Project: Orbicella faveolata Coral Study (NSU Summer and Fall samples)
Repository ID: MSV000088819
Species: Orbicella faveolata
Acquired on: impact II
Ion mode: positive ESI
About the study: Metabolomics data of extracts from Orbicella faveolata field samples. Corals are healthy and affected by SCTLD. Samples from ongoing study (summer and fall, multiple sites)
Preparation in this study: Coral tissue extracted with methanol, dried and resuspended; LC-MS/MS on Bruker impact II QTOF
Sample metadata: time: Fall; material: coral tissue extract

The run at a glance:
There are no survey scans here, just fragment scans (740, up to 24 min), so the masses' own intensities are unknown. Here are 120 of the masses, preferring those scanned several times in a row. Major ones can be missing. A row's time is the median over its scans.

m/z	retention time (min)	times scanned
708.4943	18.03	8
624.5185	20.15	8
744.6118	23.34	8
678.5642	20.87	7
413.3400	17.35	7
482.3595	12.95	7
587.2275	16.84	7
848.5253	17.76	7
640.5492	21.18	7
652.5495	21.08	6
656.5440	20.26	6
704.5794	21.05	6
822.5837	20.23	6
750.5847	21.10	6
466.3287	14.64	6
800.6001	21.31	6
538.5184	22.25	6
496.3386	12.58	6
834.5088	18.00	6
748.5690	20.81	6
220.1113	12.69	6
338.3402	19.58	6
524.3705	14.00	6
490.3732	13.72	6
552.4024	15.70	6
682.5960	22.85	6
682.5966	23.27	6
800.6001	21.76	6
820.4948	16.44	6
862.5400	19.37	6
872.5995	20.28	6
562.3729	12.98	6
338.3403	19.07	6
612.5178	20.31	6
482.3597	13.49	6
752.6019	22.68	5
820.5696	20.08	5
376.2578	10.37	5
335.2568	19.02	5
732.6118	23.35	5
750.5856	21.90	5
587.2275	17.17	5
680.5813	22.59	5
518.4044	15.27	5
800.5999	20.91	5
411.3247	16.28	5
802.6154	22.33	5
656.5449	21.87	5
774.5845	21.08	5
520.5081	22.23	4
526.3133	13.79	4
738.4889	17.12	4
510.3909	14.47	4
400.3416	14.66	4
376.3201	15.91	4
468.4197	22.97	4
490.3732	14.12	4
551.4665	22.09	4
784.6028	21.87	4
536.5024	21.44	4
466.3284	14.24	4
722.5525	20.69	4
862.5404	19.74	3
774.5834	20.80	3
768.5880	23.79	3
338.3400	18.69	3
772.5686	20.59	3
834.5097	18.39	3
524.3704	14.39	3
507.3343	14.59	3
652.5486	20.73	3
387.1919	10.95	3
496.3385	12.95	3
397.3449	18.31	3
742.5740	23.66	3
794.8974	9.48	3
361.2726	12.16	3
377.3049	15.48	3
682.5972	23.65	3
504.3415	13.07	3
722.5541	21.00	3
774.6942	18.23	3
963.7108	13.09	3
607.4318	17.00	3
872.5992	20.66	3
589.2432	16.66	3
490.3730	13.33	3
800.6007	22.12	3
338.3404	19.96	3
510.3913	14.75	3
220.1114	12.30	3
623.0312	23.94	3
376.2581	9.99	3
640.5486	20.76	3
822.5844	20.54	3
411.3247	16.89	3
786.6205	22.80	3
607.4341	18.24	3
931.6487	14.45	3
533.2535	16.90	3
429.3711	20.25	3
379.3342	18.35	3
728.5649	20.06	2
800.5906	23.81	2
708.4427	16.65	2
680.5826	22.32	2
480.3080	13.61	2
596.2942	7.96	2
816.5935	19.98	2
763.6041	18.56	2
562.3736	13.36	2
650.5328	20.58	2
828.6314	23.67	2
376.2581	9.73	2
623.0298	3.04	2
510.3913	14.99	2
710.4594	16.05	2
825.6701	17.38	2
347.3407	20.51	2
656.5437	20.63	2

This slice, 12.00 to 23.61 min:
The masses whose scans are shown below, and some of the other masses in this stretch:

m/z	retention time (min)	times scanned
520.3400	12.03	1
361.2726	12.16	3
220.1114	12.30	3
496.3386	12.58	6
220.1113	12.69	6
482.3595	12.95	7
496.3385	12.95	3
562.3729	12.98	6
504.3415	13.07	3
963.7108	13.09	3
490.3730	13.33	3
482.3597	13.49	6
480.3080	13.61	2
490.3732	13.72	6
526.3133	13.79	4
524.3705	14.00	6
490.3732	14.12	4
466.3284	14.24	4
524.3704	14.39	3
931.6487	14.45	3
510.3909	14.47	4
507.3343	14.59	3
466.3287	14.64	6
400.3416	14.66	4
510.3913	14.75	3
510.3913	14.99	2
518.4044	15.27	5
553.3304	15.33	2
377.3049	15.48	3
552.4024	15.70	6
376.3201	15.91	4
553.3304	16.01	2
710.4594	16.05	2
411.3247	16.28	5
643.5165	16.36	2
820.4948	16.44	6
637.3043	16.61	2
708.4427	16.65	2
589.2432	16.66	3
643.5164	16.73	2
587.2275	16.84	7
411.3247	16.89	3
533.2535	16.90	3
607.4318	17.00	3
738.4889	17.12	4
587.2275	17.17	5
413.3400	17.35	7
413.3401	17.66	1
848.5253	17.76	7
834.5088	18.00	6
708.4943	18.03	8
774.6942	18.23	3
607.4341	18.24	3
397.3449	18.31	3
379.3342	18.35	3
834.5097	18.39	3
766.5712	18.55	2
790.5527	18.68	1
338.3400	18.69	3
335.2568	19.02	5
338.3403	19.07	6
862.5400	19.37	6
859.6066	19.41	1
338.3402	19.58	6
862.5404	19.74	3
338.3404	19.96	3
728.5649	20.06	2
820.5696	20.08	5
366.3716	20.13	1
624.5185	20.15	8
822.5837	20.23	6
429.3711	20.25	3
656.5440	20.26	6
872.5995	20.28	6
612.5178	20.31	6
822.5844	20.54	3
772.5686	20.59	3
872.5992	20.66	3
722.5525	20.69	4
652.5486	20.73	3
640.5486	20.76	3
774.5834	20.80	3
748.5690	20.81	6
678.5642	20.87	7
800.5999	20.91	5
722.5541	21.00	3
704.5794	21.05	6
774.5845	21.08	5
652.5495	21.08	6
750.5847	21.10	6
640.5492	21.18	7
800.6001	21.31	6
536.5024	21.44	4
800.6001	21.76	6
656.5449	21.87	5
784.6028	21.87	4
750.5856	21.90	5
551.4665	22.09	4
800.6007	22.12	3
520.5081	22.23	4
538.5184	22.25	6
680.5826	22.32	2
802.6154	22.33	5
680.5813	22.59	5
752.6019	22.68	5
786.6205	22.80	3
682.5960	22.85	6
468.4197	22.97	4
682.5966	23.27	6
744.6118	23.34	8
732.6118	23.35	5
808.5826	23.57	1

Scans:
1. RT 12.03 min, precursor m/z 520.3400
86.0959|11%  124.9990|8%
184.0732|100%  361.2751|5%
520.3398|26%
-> C26H51NO7P+; most likely C26H50NO7P as [M+H]+. No structure assigned. Likely class: Glycerophospholipids.

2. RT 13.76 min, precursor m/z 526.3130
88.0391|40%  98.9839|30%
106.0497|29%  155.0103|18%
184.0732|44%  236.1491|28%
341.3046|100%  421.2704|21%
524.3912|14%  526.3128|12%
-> A weak lead: LPS 18:0, C24H48NO9P, [M+H]+.

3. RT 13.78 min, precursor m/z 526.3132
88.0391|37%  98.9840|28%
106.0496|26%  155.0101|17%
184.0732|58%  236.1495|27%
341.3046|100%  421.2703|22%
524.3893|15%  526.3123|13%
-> Assigned ions: 341.3046 C21H41O3+, 184.0732 C5H15NO4P+. A weak lead: LPS 18:0, C24H48NO9P, [M+H]+.

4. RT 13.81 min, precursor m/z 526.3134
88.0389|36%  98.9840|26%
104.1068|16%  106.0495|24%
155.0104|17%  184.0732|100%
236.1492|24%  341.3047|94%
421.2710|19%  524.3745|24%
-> Peaks explained: 341.3047 C21H41O3+, 236.1492 C10H22NO5+, 184.0732 C5H15NO4P+, 106.0495 C3H8NO3+, 98.9840 H4O4P+, 88.0389 C3H6NO2+. A weak lead: LPS 18:0, C24H48NO9P, [M+H]+.

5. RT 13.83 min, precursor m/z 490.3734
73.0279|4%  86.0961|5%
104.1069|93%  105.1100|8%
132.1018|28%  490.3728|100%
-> Fragment formulas: 132.1018 C6H14NO2+, 104.1069 C5H14NO+, 86.0961 C5H12N+, 73.0279 C3H5O2+. Likely LDGCC 16:0, CCCCCCCCCCCCCCCC(=O)OCC(O)COC(OCC[N+](C)(C)C)C(=O)[O-] or a close isomer (C26H51NO7, [M+H]+).

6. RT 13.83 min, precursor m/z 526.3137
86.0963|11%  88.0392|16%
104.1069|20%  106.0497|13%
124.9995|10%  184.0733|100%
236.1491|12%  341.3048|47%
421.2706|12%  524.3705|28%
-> Peaks explained: 341.3048 C21H41O3+, 184.0733 C5H15NO4P+, 104.1069 C5H14NO+. A weak lead: LPS 18:0, C24H48NO9P, [M+H]+.

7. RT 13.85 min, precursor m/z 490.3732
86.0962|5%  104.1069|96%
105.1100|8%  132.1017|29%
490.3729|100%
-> Assigned product ions: 132.1017 C6H14NO2+, 104.1069 C5H14NO+, 86.0962 C5H12N+. Likely LDGCC 16:0, CCCCCCCCCCCCCCCC(=O)OCC(O)COC(OCC[N+](C)(C)C)C(=O)[O-] or a close isomer (C26H51NO7, [M+H]+).

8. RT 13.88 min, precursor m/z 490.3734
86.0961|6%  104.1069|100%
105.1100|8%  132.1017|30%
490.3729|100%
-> Assigned product ions: 132.1017 C6H14NO2+, 104.1069 C5H14NO+, 86.0961 C5H12N+. Likely LDGCC 16:0, CCCCCCCCCCCCCCCC(=O)OCC(O)COC(OCC[N+](C)(C)C)C(=O)[O-] or a close isomer (C26H51NO7, [M+H]+).

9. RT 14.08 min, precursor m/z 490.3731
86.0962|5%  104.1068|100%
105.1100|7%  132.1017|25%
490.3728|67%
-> Fragment formulas: 132.1017 C6H14NO2+, 104.1068 C5H14NO+, 86.0962 C5H12N+. Likely LDGCC 16:0, CCCCCCCCCCCCCCCC(=O)OCC(O)COC(OCC[N+](C)(C)C)C(=O)[O-] or a close isomer (C26H51NO7, [M+H]+).

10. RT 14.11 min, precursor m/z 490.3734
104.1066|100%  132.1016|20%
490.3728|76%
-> Peaks explained: 132.1016 C6H14NO2+, 104.1066 C5H14NO+. Likely LDGCC 16:0, CCCCCCCCCCCCCCCC(=O)OCC(O)COC(OCC[N+](C)(C)C)C(=O)[O-] or a close isomer (C26H51NO7, [M+H]+).

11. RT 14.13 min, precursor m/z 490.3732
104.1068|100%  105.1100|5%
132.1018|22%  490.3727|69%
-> Peaks explained: 132.1018 C6H14NO2+, 104.1068 C5H14NO+. Likely LDGCC 16:0, CCCCCCCCCCCCCCCC(=O)OCC(O)COC(OCC[N+](C)(C)C)C(=O)[O-] or a close isomer (C26H51NO7, [M+H]+).

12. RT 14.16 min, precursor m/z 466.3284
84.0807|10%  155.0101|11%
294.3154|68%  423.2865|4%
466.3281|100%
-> Assigned product ions: 423.2865 C21H44O6P+, 294.3154 C20H40N+, 155.0101 C3H8O5P+, 84.0807 C5H10N+. Probably LPE O-18:1, C23H48NO6P, as [M+H]+.

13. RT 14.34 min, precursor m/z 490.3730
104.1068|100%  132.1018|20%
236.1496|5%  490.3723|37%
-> Fragments: 236.1496 C10H22NO5+, 132.1018 C6H14NO2+, 104.1068 C5H14NO+. Likely LDGCC 16:0, CCCCCCCCCCCCCCCC(=O)OCC(O)COC(OCC[N+](C)(C)C)C(=O)[O-] or a close isomer (C26H51NO7, [M+H]+).

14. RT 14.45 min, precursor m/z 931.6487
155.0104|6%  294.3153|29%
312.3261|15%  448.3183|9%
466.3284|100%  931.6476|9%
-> Fragment formulas: 312.3261 C20H42NO+, 294.3153 C20H40N+, 155.0104 C3H8O5P+. Best ion formula, uncertain: C46H97N2O12P2+.

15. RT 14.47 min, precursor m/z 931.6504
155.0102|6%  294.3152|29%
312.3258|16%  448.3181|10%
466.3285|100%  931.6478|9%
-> Assigned product ions: 312.3258 C20H42NO+, 294.3152 C20H40N+, 155.0102 C3H8O5P+. Best ion formula, uncertain: C46H97N2O12P2+.

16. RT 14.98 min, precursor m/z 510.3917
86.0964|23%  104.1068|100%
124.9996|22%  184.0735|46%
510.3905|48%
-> Fragments: 184.0735 C5H15NO4P+, 124.9996 C2H6O4P+, 104.1068 C5H14NO+, 86.0964 C5H12N+. Probably LPC O-18:0, C26H56NO6P, as [M+H]+.

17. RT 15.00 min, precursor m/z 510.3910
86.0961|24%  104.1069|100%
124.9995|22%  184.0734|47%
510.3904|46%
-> Fragment formulas: 184.0734 C5H15NO4P+, 104.1069 C5H14NO+, 86.0961 C5H12N+. Probably LPC O-18:0, C26H56NO6P, as [M+H]+.

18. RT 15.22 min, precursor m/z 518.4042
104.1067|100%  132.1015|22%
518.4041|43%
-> [M+H]+ of C28H55NO7; a weak lead is LDGCC 18:0, CCCCCCCCCCCCCCCCCC(=O)OCC(O)COC(OCC[N+](C)(C)C)C(=O)[O-] or something close to it.

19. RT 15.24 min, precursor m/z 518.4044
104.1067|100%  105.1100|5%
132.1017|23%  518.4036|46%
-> Assigned ions: 132.1017 C6H14NO2+, 104.1067 C5H14NO+. [M+H]+ of C28H55NO7; a weak lead is LDGCC 18:0, CCCCCCCCCCCCCCCCCC(=O)OCC(O)COC(OCC[N+](C)(C)C)C(=O)[O-] or something close to it.

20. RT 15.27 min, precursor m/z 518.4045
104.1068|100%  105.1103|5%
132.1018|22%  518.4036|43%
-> Peaks explained: 132.1018 C6H14NO2+, 104.1068 C5H14NO+. [M+H]+ of C28H55NO7; a weak lead is LDGCC 18:0, CCCCCCCCCCCCCCCCCC(=O)OCC(O)COC(OCC[N+](C)(C)C)C(=O)[O-] or something close to it.

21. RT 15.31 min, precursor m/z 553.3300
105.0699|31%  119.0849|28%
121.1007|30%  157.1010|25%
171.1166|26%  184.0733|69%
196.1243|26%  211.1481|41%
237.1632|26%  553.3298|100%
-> Candidate ion formulas, none certain: C37H45O4+, score 0.67. Top candidate: [M+H]+ of C37H44O4. If C37H45O4+: assigned ions: 211.1481 C16H19+, 121.1007 C9H13+, 119.0849 C9H11+, 105.0699 C8H9+. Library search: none.

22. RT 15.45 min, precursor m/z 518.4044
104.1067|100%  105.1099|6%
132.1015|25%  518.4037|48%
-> Peaks explained: 132.1015 C6H14NO2+, 104.1067 C5H14NO+. [M+H]+ of C28H55NO7; a weak lead is LDGCC 18:0, CCCCCCCCCCCCCCCCCC(=O)OCC(O)COC(OCC[N+](C)(C)C)C(=O)[O-] or something close to it.

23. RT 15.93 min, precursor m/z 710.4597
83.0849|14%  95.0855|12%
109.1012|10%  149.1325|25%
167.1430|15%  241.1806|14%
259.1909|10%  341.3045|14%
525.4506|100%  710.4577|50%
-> Fragment formulas: 525.4506 C32H61O5+, 167.1430 C11H19O+, 149.1325 C11H17+. Ion formula C35H69NO11P+; adduct and structure open.

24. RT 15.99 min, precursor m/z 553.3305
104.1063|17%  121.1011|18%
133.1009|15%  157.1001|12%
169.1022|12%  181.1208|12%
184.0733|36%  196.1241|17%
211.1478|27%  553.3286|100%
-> Fragments with one fitting formula: 157.1001 C12H13+, 133.1009 C10H13+, 121.1011 C9H13+, 104.1063 C5H14NO+. No confident formula. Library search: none.

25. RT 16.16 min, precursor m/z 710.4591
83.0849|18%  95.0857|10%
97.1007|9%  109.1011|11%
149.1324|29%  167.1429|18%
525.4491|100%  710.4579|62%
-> Peaks explained: 525.4491 C32H61O5+, 167.1429 C11H19O+, 149.1324 C11H17+, 83.0849 C6H11+. Best ion formula, uncertain: C35H69NO11P+.

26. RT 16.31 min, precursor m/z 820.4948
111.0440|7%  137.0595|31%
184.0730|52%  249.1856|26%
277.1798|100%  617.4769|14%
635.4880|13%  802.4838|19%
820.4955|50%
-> Losses from the precursor: H2O to 802.4838. Fragments with one fitting formula: 111.0440 C6H7O2+. No confident formula. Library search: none.

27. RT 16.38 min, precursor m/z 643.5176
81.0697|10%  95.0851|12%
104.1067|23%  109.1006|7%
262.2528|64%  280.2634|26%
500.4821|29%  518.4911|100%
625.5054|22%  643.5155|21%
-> Losses from the precursor: H2O to 625.5054. Assigned product ions: 518.4911 C34H64NO2+, 262.2528 C18H32N+. C36H72N2O5P+; most likely C36H71N2O5P as [M+H]+. No structure assigned.
Ranked candidates for C36H71N2O5P [M+H]+: 0.57 CCCCCCCCCC=CCCC=CC(O)C(COP(=O)(O)CCN)NC(=O)CCCCCCCCCCCCCCC; 0.43 not listed

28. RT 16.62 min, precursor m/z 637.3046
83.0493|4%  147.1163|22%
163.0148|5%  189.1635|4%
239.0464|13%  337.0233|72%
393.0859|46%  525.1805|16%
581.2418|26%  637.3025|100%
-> Losses from the precursor: C4H8 to 581.2418. Fragments: 393.0859 C15H23O8P2+, 337.0233 C11H15O8P2+. [M+H]+ of C33H50O8P2; best candidate, uncertain: CC(C)(C)c1ccc(OP2(=O)OCC3(CO2)COP(=O)(Oc2ccc(C(C)(C)C)cc2C(C)(C)C)OC3)c(C(C)(C)C)c1.
Ranked candidates for C33H50O8P2 [M+H]+: 0.63 CC(C)(C)c1ccc(OP2(=O)OCC3(CO2)COP(=O)(Oc2ccc(C(C)(C)C)cc2C(C)(C)C)OC3)c(C(C)(C)C)c1; 0.37 not listed

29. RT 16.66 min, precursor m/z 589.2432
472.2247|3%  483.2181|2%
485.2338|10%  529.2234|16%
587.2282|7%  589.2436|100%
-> Losses from the precursor: C2H4O2 to 529.2234. Candidate ion formulas, none certain: C34H37O9+, score 0.39. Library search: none.

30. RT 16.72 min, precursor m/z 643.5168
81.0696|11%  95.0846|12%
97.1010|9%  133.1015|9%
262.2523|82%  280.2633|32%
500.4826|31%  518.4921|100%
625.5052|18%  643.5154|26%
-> Losses from the precursor: H2O to 625.5052. Peaks explained: 518.4921 C34H64NO2+, 262.2523 C18H32N+. C36H72N2O5P+; most likely C36H71N2O5P as [M+H]+. No structure assigned.
Ranked candidates for C36H71N2O5P [M+H]+: 0.57 CCCCCCCCCC=CCCC=CC(O)C(COP(=O)(O)CCN)NC(=O)CCCCCCCCCCCCCCC; 0.43 not listed

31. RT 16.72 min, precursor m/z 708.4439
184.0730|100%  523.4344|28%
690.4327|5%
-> Fragments: 690.4327 C35H65NO10P+, 523.4344 C32H59O5+, 184.0730 C5H15NO4P+. A weak lead: PS 29:1;O, C35H66NO11P, [M+H]+.

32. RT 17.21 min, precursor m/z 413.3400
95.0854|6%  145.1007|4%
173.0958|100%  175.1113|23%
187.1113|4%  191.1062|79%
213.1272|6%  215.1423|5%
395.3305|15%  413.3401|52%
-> Peaks explained: 395.3305 C28H43O+, 191.1062 C12H15O2+, 175.1113 C12H15O+, 173.0958 C12H13O+. C28H45O2+; most likely C28H44O2 as [M+H]+. No structure assigned.
Ranked candidates for C28H44O2 [M+H]+: 0.20 CC(C)C(C)CCC(C)C1CCC2C3=C(CCC21C)C1(C)CCC(O)CC1=CC3=O (in silico); 0.80 not listed

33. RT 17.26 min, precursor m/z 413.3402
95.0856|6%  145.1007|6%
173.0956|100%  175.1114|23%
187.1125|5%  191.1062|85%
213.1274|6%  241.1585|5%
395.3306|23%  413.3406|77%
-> Fragments: 395.3306 C28H43O+, 213.1274 C15H17O+, 191.1062 C12H15O2+, 175.1114 C12H15O+, 173.0956 C12H13O+, 95.0856 C7H11+. C28H45O2+; most likely C28H44O2 as [M+H]+. No structure assigned. Likely class: Steroids and steroid derivatives.
Ranked candidates for C28H44O2 [M+H]+: 0.20 CC(C)C(C)CCC(C)C1CCC2C3=C(CCC21C)C1(C)CCC(O)CC1=CC3=O (in silico); 0.80 not listed

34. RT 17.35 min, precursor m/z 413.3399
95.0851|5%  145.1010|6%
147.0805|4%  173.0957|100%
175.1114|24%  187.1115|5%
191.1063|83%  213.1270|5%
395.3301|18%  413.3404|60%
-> Assigned product ions: 395.3301 C28H43O+, 191.1063 C12H15O2+, 175.1114 C12H15O+, 173.0957 C12H13O+. Level 3: related to the [M+H-H2O]+ ion of Ergosterol peroxide, CC(C)C(C)C=CC(C)C1CCC2C1(C)CCC1C23C=CC2(CC(O)CCC12C)OO3, with +H2 (+2.0157 Da). That gives C28H45O2+. Suggests two more hydrogens (a reduced form). Treat the relationship as a lead only.

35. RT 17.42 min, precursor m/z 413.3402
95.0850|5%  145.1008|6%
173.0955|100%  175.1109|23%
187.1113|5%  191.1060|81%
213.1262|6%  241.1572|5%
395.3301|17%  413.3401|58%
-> Fragment formulas: 191.1060 C12H15O2+, 175.1109 C12H15O+, 173.0955 C12H13O+. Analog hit: Ergosterol peroxide | CC(C)C(C)C=CC(C)C1CCC2C1(C)CCC1C23C=CC2(CC(O)CCC12C)OO3 | [M+H-H2O]+ | delta +2.0157 | +H2. Ion formula C28H45O2+. Most simply two more hydrogens (a reduced form), position undetermined. The formula is firmer than the structure.

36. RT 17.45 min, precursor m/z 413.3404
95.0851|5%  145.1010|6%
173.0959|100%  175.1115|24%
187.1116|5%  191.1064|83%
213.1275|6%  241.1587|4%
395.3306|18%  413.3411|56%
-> Fragments: 395.3306 C28H43O+, 191.1064 C12H15O2+, 175.1115 C12H15O+, 173.0959 C12H13O+. Ion formula C28H45O2+; adduct and structure open.

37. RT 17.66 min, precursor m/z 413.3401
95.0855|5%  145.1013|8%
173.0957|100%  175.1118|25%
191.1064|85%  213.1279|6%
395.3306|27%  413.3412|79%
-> Fragments: 395.3306 C28H43O+, 213.1279 C15H17O+, 191.1064 C12H15O2+, 175.1118 C12H15O+, 173.0957 C12H13O+, 145.1013 C11H13+. C28H45O2+; most likely C28H44O2 as [M+H]+. No structure assigned. Likely class: Steroids and steroid derivatives.
Ranked candidates for C28H44O2 [M+H]+: 0.20 CC(C)C(C)CCC(C)C1CCC2C3=C(CCC21C)C1(C)CCC(O)CC1=CC3=O (in silico); 0.80 not listed

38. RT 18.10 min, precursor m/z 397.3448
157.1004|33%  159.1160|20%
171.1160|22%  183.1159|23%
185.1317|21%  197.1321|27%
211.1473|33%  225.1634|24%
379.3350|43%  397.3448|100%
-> Ion formula C28H45O+; adduct and structure open.
Ranked candidates for C28H44O [M+H]+: 0.10 Cc1c2c(cc3c1CCC1(C)C3CCC1C(C)CCC(C)C(C)C)CC(O)CC2; 0.90 not listed

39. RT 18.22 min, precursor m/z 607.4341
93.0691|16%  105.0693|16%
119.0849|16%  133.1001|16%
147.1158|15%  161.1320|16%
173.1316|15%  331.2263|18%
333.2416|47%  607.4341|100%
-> Fragment formulas: 333.2416 C21H33O3+, 331.2263 C21H31O3+, 161.1320 C12H17+, 119.0849 C9H11+. Best ion formula, uncertain: C39H59O5+.

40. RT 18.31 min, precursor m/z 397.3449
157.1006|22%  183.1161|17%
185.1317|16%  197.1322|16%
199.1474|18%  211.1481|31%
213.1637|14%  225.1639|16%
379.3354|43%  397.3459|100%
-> Fragments: 379.3354 C28H43+, 211.1481 C16H19+. Ion formula C28H45O+; adduct and structure open.

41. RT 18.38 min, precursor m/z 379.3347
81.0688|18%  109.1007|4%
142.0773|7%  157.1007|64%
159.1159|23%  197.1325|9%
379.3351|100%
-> Fragments: 197.1325 C15H17+, 159.1159 C12H15+, 157.1007 C12H13+, 109.1007 C8H13+, 81.0688 C6H9+. Best ion formula, uncertain: C28H43+.

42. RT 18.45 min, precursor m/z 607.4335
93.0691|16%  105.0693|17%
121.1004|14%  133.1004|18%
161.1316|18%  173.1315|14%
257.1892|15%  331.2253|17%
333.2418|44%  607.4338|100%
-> Assigned ions: 333.2418 C21H33O3+, 161.1316 C12H17+. Best ion formula, uncertain: C39H59O5+.

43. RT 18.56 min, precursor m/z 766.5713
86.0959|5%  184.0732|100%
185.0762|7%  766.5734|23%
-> Assigned product ions: 184.0732 C5H15NO4P+, 86.0959 C5H12N+. Level 3: PC O-36:5 | C44H80NO7P | [M+H]+.

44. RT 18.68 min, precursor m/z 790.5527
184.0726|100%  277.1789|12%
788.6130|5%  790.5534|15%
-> Fragment formulas: 277.1789 C17H25O3+, 184.0726 C5H15NO4P+. C42H81NO10P+; most likely C42H80NO10P as [M+H]+. No structure assigned.

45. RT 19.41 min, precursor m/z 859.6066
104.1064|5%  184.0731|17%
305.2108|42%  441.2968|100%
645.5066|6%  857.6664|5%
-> Ion formula C52H84NaO8+; adduct and structure open.

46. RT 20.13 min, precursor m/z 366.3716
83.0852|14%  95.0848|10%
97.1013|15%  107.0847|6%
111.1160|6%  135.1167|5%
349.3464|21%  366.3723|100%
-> Fragments: 349.3464 C24H45O+, 97.1013 C7H13+, 95.0848 C7H11+, 83.0852 C6H11+. Ion formula C24H48NO+; adduct and structure open.

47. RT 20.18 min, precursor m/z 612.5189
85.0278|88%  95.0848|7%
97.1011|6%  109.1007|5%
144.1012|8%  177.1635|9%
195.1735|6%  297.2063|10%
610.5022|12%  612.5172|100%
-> Peaks explained: 297.2063 C17H29O4+, 85.0278 C4H5O2+. The ion is best explained as C36H70NO6+.

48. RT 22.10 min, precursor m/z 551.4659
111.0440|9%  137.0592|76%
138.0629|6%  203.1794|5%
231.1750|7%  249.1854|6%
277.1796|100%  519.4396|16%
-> Fragment formulas: 277.1796 C17H25O3+, 137.0592 C8H9O2+. The ion is best explained as C34H63O5+.

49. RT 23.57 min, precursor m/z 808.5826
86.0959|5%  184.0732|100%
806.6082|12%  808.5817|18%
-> C46H83NO8P+; most likely C46H82NO8P as [M+H]+. No structure assigned.

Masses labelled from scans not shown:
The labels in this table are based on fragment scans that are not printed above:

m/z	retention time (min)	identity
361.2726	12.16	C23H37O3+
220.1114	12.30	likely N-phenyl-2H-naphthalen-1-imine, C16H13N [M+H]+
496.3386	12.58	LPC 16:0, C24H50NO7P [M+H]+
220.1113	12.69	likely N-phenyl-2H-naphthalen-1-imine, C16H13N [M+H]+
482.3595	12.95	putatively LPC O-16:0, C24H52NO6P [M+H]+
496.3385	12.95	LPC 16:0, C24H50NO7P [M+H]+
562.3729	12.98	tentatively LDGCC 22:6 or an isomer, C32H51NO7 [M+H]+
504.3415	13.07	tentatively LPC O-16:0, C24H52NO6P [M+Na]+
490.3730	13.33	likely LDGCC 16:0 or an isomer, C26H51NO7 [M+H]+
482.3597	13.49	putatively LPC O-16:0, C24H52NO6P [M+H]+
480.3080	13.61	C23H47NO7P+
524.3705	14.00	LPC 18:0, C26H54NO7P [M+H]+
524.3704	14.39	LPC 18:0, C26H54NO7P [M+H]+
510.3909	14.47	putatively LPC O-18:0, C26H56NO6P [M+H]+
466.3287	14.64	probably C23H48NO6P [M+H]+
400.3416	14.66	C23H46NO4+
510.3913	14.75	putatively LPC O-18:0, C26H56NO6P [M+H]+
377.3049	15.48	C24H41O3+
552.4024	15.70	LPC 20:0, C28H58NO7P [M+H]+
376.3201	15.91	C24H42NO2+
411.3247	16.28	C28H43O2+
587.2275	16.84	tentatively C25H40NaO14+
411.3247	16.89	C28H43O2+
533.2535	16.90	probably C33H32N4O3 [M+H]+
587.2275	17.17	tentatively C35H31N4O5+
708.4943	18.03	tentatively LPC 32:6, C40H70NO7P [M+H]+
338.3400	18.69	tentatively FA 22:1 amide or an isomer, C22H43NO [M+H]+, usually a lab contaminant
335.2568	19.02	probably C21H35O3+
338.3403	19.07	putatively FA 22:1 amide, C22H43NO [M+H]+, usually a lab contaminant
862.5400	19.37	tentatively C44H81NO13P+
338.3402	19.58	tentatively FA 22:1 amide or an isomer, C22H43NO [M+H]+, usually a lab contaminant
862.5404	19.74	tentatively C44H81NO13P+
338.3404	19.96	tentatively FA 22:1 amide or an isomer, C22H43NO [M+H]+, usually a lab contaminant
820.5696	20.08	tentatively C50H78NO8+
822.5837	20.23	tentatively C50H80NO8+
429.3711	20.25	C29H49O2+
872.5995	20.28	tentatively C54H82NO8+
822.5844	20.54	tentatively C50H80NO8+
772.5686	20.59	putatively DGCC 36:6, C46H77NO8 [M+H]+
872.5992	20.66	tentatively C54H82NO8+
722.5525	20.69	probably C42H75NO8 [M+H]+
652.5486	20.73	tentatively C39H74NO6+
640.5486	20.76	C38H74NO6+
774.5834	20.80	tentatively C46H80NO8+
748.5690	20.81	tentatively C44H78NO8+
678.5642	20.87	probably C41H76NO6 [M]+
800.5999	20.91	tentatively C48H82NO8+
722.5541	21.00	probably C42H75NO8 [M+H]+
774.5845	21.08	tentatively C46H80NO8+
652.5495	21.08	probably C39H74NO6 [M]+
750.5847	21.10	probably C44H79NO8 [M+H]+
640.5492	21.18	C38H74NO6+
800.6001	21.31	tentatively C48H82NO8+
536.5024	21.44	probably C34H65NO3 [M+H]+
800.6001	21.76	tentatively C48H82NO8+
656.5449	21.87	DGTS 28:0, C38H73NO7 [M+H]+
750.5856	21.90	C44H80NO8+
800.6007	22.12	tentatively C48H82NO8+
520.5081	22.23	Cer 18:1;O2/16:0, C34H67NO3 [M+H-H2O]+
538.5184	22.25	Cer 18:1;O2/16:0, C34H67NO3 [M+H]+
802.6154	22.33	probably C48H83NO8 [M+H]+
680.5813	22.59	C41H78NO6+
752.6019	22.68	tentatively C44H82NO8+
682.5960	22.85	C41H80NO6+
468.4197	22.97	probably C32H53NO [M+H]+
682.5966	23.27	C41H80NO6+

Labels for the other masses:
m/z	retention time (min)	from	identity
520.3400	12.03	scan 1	probably C26H50NO7P [M+H]+
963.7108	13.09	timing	probably [2M+H]+ of the molecule that gives 504.3415 (tentatively LPC O-16:0)
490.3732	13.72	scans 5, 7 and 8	likely LDGCC 16:0 or an isomer, C26H51NO7 [M+H]+
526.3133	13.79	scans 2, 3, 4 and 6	tentatively LPS 18:0, C24H48NO9P [M+H]+
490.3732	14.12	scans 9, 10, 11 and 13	likely LDGCC 16:0 or an isomer, C26H51NO7 [M+H]+
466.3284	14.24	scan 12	likely LPE O-18:1, C23H48NO6P [M+H]+
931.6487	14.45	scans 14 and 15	tentatively C46H97N2O12P2+
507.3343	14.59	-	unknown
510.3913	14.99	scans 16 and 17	likely LPC O-18:0, C26H56NO6P [M+H]+
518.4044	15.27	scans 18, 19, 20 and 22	tentatively LDGCC 18:0 or an isomer, C28H55NO7 [M+H]+
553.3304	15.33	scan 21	unknown
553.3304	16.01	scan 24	unknown
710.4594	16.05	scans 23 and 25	C35H69NO11P+
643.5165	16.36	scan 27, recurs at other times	probably C36H71N2O5P [M+H]+ (perhaps background, or a peak's tail)
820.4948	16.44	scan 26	unknown
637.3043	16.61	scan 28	tentatively CC(C)(C)c1ccc(OP2(=O)OCC3(CO2)COP(=O)(Oc2ccc(C(C)(C)C)cc2C(C)(C)C)OC3)c(C(C)(C)C)c1, C33H50O8P2 [M+H]+, usually a lab contaminant
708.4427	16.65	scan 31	tentatively PS 29:1;O, C35H66NO11P [M+H]+
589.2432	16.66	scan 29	unknown
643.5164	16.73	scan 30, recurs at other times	probably C36H71N2O5P [M+H]+ (perhaps background, or a peak's tail)
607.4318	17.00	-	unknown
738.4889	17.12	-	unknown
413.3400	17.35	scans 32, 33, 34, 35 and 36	probably C28H44O2 [M+H]+
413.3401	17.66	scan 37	probably C28H44O2 [M+H]+
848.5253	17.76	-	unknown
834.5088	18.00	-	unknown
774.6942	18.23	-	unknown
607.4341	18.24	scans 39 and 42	tentatively C39H59O5+
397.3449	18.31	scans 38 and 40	C28H45O+
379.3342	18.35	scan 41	tentatively C28H43+
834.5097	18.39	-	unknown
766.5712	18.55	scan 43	PC O-36:5, C44H80NO7P [M+H]+
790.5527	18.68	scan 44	probably C42H80NO10P [M+H]+
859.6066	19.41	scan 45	C52H84NaO8+
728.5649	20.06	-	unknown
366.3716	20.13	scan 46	C24H48NO+
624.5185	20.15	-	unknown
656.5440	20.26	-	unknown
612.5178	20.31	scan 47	C36H70NO6+
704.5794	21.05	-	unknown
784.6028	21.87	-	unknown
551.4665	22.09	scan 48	C34H63O5+
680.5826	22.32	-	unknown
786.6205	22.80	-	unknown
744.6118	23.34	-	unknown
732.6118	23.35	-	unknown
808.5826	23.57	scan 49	probably C46H82NO8P [M+H]+

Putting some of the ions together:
- At 13.07 min, 2 masses probably come from one molecule, tentatively LPC O-16:0 (C24H52NO6P): 504.3415 [M+Na]+ and 963.7108 [2M+H]+.